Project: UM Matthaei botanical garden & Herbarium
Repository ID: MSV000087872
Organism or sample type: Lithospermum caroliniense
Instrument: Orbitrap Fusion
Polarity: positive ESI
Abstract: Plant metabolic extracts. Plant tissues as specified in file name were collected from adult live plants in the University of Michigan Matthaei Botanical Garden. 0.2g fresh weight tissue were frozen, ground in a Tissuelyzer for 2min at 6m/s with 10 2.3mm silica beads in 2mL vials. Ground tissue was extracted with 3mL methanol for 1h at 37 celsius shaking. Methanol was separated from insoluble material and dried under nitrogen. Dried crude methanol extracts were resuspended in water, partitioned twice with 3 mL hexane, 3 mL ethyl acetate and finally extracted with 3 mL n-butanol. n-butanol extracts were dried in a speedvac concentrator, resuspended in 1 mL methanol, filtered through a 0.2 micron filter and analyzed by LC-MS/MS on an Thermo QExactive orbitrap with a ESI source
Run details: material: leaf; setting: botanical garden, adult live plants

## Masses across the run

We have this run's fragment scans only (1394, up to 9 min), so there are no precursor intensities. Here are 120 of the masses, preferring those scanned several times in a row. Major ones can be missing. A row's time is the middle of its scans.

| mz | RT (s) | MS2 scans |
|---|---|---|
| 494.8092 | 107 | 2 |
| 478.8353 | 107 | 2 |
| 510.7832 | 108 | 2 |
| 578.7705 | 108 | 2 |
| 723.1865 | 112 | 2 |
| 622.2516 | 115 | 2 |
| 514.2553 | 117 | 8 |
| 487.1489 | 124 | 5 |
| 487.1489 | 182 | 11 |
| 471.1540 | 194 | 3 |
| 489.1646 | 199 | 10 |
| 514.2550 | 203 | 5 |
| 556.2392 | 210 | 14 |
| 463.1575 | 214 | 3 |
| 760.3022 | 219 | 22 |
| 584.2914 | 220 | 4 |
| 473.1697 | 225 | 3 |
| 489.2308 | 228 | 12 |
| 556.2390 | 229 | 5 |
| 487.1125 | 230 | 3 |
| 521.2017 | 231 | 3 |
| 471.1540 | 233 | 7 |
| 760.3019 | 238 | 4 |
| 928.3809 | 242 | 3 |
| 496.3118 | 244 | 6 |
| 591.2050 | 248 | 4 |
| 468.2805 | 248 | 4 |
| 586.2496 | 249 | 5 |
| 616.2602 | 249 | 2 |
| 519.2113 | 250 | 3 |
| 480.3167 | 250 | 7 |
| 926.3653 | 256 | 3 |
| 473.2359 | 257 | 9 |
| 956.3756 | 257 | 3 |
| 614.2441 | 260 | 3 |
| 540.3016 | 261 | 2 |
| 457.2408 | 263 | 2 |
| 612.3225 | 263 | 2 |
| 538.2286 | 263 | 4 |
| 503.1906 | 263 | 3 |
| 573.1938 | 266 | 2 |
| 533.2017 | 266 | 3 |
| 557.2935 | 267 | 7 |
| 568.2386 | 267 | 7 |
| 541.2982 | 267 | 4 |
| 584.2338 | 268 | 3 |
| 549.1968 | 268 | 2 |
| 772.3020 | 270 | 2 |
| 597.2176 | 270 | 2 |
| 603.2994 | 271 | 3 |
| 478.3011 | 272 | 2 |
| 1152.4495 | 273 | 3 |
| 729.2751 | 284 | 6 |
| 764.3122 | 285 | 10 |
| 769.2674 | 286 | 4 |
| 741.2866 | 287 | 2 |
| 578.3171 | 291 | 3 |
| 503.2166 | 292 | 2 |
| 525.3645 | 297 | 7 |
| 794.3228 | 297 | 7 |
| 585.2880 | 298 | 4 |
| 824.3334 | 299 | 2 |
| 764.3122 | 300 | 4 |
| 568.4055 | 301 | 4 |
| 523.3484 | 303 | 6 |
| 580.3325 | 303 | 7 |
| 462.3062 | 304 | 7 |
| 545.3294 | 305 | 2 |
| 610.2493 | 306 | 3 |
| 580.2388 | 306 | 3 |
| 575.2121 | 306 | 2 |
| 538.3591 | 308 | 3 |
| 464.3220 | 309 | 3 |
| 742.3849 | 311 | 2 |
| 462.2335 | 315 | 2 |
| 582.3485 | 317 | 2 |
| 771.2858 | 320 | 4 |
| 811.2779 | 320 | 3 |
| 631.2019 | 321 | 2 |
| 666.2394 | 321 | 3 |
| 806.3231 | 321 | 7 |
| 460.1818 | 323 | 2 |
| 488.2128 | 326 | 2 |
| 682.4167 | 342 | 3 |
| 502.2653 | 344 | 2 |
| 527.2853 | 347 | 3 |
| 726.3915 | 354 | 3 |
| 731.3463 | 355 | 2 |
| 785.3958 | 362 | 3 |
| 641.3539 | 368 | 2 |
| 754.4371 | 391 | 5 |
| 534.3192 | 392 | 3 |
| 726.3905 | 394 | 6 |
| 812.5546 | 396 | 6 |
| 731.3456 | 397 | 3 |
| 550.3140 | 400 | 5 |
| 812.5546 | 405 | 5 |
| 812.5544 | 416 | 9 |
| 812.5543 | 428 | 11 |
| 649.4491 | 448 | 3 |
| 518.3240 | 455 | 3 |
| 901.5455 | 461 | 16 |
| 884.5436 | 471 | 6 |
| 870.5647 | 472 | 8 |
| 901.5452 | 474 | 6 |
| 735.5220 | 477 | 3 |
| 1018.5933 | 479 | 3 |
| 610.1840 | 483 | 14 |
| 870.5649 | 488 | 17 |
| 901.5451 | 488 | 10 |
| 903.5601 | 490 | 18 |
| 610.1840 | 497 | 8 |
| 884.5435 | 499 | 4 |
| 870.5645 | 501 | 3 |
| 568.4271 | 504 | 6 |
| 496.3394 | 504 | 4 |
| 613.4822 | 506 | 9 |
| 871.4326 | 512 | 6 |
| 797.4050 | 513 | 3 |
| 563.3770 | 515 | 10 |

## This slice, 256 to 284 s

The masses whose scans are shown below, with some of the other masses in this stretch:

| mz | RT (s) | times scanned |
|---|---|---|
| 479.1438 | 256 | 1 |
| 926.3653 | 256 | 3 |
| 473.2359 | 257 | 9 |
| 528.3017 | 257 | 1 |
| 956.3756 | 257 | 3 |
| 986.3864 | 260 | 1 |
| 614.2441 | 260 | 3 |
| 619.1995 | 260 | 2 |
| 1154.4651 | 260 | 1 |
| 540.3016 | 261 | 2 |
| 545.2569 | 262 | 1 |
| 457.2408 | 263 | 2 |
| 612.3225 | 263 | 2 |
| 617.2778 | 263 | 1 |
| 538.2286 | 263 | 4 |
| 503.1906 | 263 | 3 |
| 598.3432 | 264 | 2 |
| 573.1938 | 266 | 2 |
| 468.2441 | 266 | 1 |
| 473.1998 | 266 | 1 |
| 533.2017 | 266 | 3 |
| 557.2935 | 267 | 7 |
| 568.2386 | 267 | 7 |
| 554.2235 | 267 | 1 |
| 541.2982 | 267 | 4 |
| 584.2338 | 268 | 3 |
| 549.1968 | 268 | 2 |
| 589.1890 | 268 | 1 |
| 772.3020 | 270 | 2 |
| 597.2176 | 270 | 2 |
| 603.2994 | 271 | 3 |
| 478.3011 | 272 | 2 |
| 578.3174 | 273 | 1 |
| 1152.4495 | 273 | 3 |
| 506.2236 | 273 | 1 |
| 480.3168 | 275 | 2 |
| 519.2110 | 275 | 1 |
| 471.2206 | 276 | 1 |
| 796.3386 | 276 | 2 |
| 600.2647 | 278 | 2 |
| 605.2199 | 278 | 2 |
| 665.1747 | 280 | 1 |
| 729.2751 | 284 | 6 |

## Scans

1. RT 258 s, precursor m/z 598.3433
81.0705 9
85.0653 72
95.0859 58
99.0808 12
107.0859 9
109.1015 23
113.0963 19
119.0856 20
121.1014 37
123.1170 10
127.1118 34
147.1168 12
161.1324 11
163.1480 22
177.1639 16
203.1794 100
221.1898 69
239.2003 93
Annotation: Ion C27H52NO13+, likely [M+NH4]+ of C27H48O13; structure open. Estimated probability 0.94.

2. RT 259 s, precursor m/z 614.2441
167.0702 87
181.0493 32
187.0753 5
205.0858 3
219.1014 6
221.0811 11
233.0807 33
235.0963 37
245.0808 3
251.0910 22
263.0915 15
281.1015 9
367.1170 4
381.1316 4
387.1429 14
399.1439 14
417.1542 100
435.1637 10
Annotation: [M+NH4]+ of C28H36O14; a weak lead is COc1cc(C(=O)C2COC(c3cc(OC)c(OC4OC(CO)C(O)C(O)C4O)c(OC)c3)C2CO)cc(OC)c1O or something close to it. Estimated probability 0.52. Likely class: Lignan glycosides.

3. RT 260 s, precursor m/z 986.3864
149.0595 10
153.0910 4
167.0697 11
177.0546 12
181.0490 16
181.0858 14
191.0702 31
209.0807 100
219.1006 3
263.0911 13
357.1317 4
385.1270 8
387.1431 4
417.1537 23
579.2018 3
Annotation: Ion C45H64NO23+, likely [M+NH4]+ of C45H60O23; structure open. Estimated probability 0.93.

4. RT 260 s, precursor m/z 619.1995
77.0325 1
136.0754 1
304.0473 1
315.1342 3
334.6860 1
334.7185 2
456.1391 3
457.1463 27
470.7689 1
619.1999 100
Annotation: Appears at about the same time as scan 2, and the two masses fit one molecule, C28H36O14, as [M+NH4]+ there and [M+Na]+ here. That would make the ion C28H36NaO14+.

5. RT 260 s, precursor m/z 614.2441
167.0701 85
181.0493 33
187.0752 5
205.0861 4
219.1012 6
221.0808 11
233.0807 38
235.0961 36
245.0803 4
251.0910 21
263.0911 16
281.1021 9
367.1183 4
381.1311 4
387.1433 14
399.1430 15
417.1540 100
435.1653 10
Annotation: [M+NH4]+ of C28H36O14; a weak lead is COc1cc(C(=O)C2COC(c3cc(OC)c(OC4OC(CO)C(O)C(O)C4O)c(OC)c3)C2CO)cc(OC)c1O or something close to it. Estimated probability 0.52.

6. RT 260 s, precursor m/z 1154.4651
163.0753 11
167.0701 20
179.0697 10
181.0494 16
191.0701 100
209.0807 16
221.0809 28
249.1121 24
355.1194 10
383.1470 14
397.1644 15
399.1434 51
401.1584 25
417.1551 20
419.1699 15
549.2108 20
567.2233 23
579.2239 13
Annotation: Ion C54H76NO26+, likely [2M+NH4]+ of C27H36O13; structure open. This ion alone may not settle the call. Estimated probability 0.76.

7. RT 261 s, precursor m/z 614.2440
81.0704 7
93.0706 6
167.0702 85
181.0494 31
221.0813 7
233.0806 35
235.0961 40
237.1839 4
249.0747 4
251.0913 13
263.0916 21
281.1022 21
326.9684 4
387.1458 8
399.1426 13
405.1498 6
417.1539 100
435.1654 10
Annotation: Ion C28H40NO14+, likely [M+NH4]+ of C28H36O14; structure open. Estimated probability 0.99.
Chance of each structure for C28H36O14 [M+NH4]+: 0.06 COc1cc(C2OCC(C(=O)c3c(OC)cc(OC4OC(CO)C(O)C(O)C4O)cc3OC)C2CO)cc(OC)c1O; 0.06 COc1cc(C2OC(C(=O)c3cc(OC)c(OC4OC(CO)C(O)C(O)C4O)c(OC)c3)CC2CO)cc(OC)c1O; 0.05 COc1cc(C2OCC3(OC4OC(CO)C(O)C(O)C4O)C(c4cc(OC)c(O)c(OC)c4)OCC23)cc(OC)c1O; 0.83 other

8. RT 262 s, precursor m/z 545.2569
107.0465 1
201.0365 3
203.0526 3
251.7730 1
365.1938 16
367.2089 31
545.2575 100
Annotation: Precursor loses C6H12O6 to 365.1938. Ion formula probably C24H42NaO12+. Estimated probability 0.69.

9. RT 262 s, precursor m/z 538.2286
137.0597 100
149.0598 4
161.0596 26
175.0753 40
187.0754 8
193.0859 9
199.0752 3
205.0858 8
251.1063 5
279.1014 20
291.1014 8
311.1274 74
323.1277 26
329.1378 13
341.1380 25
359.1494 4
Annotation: C26H32O11, [M+NH4]+: Dehydrodiconiferyl alcohol 4-O-beta-D-glucopyranoside or an isomer (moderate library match). COc1cc(C2Oc3c(OC)cc(C=CCO)cc3C2CO)ccc1OC1OC(CO)C(O)C(O)C1O

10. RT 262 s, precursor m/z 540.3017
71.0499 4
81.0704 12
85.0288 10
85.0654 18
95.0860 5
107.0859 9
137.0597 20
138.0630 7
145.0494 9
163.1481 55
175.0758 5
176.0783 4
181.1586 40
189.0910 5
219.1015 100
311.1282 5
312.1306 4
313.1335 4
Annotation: Ion C24H46NO12+, likely [M+NH4]+ of C24H42O12; structure open. Estimated probability 0.96.

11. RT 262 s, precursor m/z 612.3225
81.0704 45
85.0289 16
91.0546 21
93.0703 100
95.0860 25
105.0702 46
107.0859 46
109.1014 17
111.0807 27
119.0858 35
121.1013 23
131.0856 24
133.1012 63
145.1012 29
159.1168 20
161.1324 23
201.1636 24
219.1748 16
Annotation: Ion C27H50NO14+, likely [M+NH4]+ of C27H46O14; structure open. Estimated probability 0.97.

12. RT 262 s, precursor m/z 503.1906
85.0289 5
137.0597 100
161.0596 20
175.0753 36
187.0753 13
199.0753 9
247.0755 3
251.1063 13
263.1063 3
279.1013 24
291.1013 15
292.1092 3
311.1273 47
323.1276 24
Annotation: Elutes with scan 9, and the two masses fit one molecule, C26H32O11, as [M+NH4]+ there and [M+H-H2O]+ here. The ion is then C26H31O10+.

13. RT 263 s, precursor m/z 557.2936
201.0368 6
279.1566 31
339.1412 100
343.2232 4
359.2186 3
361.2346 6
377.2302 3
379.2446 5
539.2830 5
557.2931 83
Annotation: Ion C26H46NaO11+, likely [M+Na]+ of C26H46O11; structure open. Estimated probability 0.97.

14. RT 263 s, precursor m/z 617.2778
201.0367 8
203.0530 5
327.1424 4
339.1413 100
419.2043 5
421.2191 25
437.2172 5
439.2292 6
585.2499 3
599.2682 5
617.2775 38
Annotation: Comes out with scan 11, and together they fit one molecule, C27H46O14, as [M+NH4]+ there and [M+Na]+ here. That would make the ion C27H46NaO14+.

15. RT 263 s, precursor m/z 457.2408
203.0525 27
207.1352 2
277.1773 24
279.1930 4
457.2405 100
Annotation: Ion C21H38NaO9+, likely [M+Na]+ of C21H38O9; structure open. Estimated probability 0.99.

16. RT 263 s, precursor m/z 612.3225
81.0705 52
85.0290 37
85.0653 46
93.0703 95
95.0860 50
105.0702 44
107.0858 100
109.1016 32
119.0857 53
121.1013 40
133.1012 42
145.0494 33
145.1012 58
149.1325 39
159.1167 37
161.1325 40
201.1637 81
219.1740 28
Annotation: Ion C27H50NO14+, likely [M+NH4]+ of C27H46O14; structure open. Estimated probability 0.93.

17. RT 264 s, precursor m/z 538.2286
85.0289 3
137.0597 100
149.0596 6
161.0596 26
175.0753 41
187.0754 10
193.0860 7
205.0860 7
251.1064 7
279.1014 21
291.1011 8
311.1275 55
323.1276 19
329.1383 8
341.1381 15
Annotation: [M+NH4]+ of C26H32O11; a weak lead is COc1cc(C2Oc3c(OC)cc(C=CCO)cc3C2COC2OC(CO)C(O)C(O)C2O)ccc1O or something close to it. Estimated probability 0.51. Likely class: 2-arylbenzofuran flavonoids.

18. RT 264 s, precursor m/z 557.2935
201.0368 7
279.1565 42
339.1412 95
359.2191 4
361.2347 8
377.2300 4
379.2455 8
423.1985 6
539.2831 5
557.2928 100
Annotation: Ion C26H46NaO11+, likely [M+Na]+ of C26H46O11; structure open. Estimated probability 0.97.

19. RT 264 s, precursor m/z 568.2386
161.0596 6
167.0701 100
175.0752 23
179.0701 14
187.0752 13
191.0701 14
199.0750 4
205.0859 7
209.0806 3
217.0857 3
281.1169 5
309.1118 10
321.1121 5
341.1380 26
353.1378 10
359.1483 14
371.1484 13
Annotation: [M+NH4]+ of C27H34O12; a weak lead is Scorzonoside, COc1cc(C2Oc3c(OC)cc(C=CCO)cc3C2CO)cc(OC)c1OC1OC(CO)C(O)C(O)C1O or something close to it. Estimated probability 0.52.
Chance of each structure for C27H34O12 [M+NH4]+: 0.13 Scorzonoside, COc1cc(C2Oc3c(OC)cc(C=CCO)cc3C2CO)cc(OC)c1OC1OC(CO)C(O)C(O)C1O; 0.04 COc1cc(C2Oc3c(OC)cc(C=CCO)cc3C2COC2OC(CO)C(O)C(O)C2O)cc(OC)c1O; 0.83 other

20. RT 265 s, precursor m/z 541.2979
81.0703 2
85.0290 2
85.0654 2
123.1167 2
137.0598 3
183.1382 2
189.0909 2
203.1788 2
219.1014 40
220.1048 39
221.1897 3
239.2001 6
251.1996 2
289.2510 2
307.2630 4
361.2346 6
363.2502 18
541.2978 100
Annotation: Precursor loses C6H12O6 to 361.2346. Ion C26H46NaO10+, likely [M+Na]+ of C26H46O10; structure open. A better scan would help confirm this. Estimated probability 0.82.

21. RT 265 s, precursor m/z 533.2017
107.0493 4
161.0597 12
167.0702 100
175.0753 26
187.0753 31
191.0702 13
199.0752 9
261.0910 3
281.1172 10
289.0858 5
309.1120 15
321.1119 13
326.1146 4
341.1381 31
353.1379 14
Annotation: Comes out with scan 19, and the two masses fit one molecule, C27H34O12, as [M+NH4]+ there and [M+H-H2O]+ here. From this scan alone: Precursor loses C6H12O6 to 353.1379. [M+H-H2O]+ of C27H34O12; a weak lead is COc1cc(C2Oc3c(OC)cc(C=CCO)cc3C2COC2OC(CO)C(O)C(O)C2O)cc(OC)c1O or something close to it. Estimated probability 0.51.

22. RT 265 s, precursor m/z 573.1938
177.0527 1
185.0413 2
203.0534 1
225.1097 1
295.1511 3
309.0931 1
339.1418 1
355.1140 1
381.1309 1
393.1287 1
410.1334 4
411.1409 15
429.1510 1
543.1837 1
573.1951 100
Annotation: Comes out with scan 19, and the two masses fit one molecule, C27H34O12, as [M+NH4]+ there and [M+Na]+ here. So this ion is probably C27H34NaO12+.
Chance of each structure for C27H34O12 [M+Na]+: 0.12 Tracheloside, COc1ccc(CC2COC(=O)C2(O)Cc2ccc(OC3OC(CO)C(O)C(O)C3O)c(OC)c2)cc1OC; 0.05 Eucommin A, COc1cc(C2OCC3C(c4cc(OC)c(OC5OC(CO)C(O)C(O)C5O)c(OC)c4)OCC23)ccc1O; 0.83 other

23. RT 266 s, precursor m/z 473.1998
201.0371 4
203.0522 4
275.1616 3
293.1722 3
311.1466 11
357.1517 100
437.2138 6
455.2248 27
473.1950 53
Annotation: Precursor loses C6H10O5 to 311.1466. Ranked ion formulas (unconfirmed): C20H34NaO11+ 0.26.

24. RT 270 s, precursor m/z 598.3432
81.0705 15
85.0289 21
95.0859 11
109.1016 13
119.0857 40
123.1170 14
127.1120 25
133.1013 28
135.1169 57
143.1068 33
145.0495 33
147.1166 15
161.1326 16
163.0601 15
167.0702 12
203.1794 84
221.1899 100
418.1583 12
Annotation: Ion C27H52NO13+, likely [M+NH4]+ of C27H48O13; structure open. Estimated probability 0.99.

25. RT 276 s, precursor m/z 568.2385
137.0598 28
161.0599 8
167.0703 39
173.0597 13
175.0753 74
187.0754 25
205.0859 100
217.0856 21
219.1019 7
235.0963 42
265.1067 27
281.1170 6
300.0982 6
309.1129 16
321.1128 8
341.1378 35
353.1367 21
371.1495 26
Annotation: [M+NH4]+ of C27H34O12; a weak lead is Isoeucommin A, COc1cc(C2OCC3C(c4cc(OC)c(O)c(OC)c4)OCC23)ccc1OC1OC(CO)C(O)C(O)C1O or something close to it. Estimated probability 0.52. Likely class: Lignan glycosides.
Chance of each structure for C27H34O12 [M+NH4]+: 0.26 Isoeucommin A, COc1cc(C2OCC3C(c4cc(OC)c(O)c(OC)c4)OCC23)ccc1OC1OC(CO)C(O)C(O)C1O; 0.11 Eucommin A, COc1cc(C2OCC3C(c4cc(OC)c(OC5OC(CO)C(O)C(O)C5O)c(OC)c4)OCC23)ccc1O; 0.63 other

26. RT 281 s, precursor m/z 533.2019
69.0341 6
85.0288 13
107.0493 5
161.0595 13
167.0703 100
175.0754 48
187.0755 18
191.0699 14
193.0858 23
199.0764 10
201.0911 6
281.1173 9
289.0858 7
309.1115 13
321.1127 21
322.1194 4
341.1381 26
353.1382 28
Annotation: This mass peaks at the same time as that of scan 19, and the two masses fit one molecule, C27H34O12, as [M+NH4]+ there and [M+H-H2O]+ here. Going by this scan only: Precursor loses C6H12O6 to 353.1382. [M+H-H2O]+ of C27H34O12; a weak lead is COc1cc(C2Oc3c(OC)cc(C=CCO)cc3C2COC2OC(CO)C(O)C(O)C2O)cc(OC)c1O or something close to it. Estimated probability 0.52.

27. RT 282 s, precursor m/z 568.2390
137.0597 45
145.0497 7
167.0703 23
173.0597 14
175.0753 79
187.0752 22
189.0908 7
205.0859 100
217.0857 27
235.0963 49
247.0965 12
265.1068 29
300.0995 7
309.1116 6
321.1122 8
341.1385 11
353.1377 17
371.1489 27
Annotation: [M+NH4]+ of C27H34O12; a weak lead is Isoeucommin A, COc1cc(C2OCC3C(c4cc(OC)c(O)c(OC)c4)OCC23)ccc1OC1OC(CO)C(O)C(O)C1O or something close to it. Estimated probability 0.52.
Chance of each structure for C27H34O12 [M+NH4]+: 0.26 Isoeucommin A, COc1cc(C2OCC3C(c4cc(OC)c(O)c(OC)c4)OCC23)ccc1OC1OC(CO)C(O)C(O)C1O; 0.11 Eucommin A, COc1cc(C2OCC3C(c4cc(OC)c(OC5OC(CO)C(O)C(O)C5O)c(OC)c4)OCC23)ccc1O; 0.63 other

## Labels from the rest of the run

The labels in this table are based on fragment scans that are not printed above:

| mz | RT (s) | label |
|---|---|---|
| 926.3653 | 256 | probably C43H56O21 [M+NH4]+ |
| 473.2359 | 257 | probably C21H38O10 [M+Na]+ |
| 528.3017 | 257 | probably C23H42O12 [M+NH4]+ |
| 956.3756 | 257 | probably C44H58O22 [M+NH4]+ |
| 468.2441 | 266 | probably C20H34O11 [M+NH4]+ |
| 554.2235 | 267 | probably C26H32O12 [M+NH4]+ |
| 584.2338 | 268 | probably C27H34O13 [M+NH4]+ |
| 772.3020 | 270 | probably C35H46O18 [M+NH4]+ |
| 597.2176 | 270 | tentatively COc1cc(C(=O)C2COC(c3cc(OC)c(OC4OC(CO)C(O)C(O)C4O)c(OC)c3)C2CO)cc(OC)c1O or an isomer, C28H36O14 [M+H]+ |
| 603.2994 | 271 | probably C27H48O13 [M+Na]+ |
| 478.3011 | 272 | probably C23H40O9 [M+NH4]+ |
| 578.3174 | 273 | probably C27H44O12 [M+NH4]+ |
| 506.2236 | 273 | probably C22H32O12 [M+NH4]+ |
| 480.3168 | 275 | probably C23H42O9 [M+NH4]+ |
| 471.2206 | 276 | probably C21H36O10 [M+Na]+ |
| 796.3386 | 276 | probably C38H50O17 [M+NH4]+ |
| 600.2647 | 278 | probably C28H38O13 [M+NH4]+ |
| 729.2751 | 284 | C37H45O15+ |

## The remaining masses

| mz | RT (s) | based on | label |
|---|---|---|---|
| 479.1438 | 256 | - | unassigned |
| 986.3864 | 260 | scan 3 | probably C45H60O23 [M+NH4]+ |
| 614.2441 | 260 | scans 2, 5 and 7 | tentatively COc1cc(C(=O)C2COC(c3cc(OC)c(OC4OC(CO)C(O)C(O)C4O)c(OC)c3)C2CO)cc(OC)c1O or an isomer, C28H36O14 [M+NH4]+ |
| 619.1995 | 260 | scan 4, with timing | probably [M+Na]+ of the molecule that gives 614.2441 (C28H36O14) |
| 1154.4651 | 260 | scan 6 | probably C27H36O13 [2M+NH4]+ |
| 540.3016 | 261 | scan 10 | probably C24H42O12 [M+NH4]+ |
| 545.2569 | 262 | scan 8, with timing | probably [M+Na]+ of the molecule that gives 540.3016 (C24H42O12) |
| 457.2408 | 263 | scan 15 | probably C21H38O9 [M+Na]+ |
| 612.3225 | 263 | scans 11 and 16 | probably C27H46O14 [M+NH4]+ |
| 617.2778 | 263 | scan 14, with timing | probably [M+Na]+ of the molecule that gives 612.3225 (C27H46O14) |
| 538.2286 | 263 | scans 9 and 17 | tentatively Dehydrodiconiferyl alcohol 4-O-beta-D-glucopyranoside or an isomer, C26H32O11 [M+NH4]+ |
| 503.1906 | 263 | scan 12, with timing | probably [M+H-H2O]+ of the molecule that gives 538.2286 (C26H32O11) |
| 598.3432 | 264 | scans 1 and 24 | probably C27H48O13 [M+NH4]+ |
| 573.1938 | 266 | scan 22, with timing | probably [M+Na]+ of the molecule that gives 568.2386 (tentatively Scorzonoside or an isomer) |
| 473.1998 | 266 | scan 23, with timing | probably [M+Na]+ of the molecule that gives 468.2441 (C20H34O11) |
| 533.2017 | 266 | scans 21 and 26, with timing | tentatively COc1cc(C2Oc3c(OC)cc(C=CCO)cc3C2COC2OC(CO)C(O)C(O)C2O)cc(OC)c1O or an isomer, C27H34O12 [M+H-H2O]+, though it may just be [M+H-H2O]+ of the molecule that gives 568.2386 (tentatively Scorzonoside or an isomer) |
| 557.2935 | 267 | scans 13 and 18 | probably C26H46O11 [M+Na]+ |
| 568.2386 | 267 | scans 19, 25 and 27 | tentatively Scorzonoside or an isomer, C27H34O12 [M+NH4]+ |
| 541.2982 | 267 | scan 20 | probably C26H46O10 [M+Na]+ |
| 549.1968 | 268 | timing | probably [M+H-H2O]+ of the molecule that gives 584.2338 (C27H34O13) |
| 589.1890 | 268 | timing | probably [M+Na]+ of the molecule that gives 584.2338 (C27H34O13) |
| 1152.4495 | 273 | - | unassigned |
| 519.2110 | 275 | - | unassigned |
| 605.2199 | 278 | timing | probably [M+Na]+ of the molecule that gives 600.2647 (C28H38O13) |
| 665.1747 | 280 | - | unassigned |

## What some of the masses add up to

- At 260 s, 2 masses probably come from one molecule, tentatively COc1cc(C(=O)C2COC(c3cc(OC)c(OC4OC(CO)C(O)C(O)C4O)c(OC)c3)C2CO)cc(OC)c1O or an isomer (C28H36O14): 614.2441 [M+NH4]+ and 619.1995 [M+Na]+.
- At 261 s, 2 masses probably come from one molecule, C24H42O12: 540.3016 [M+NH4]+ and 545.2569 [M+Na]+.
- At 263 s, 2 masses probably come from one molecule, C27H46O14: 612.3225 [M+NH4]+ and 617.2778 [M+Na]+.
- At 263 s, 2 masses probably come from one molecule, tentatively Dehydrodiconiferyl alcohol 4-O-beta-D-glucopyranoside or an isomer (C26H32O11): 538.2286 [M+NH4]+ and 503.1906 [M+H-H2O]+.
- At 266 s, 2 masses probably come from one molecule, C20H34O11: 468.2441 [M+NH4]+ and 473.1998 [M+Na]+.
- At 267 s, 2 masses probably come from one molecule, tentatively Scorzonoside or an isomer (C27H34O12): 568.2386 [M+NH4]+ and 573.1938 [M+Na]+.
- At 268 s, 3 masses probably come from one molecule, C27H34O13: 584.2338 [M+NH4]+, 589.1890 [M+Na]+ and 549.1968 [M+H-H2O]+.
- At 278 s, 2 masses probably come from one molecule, C28H38O13: 600.2647 [M+NH4]+ and 605.2199 [M+Na]+.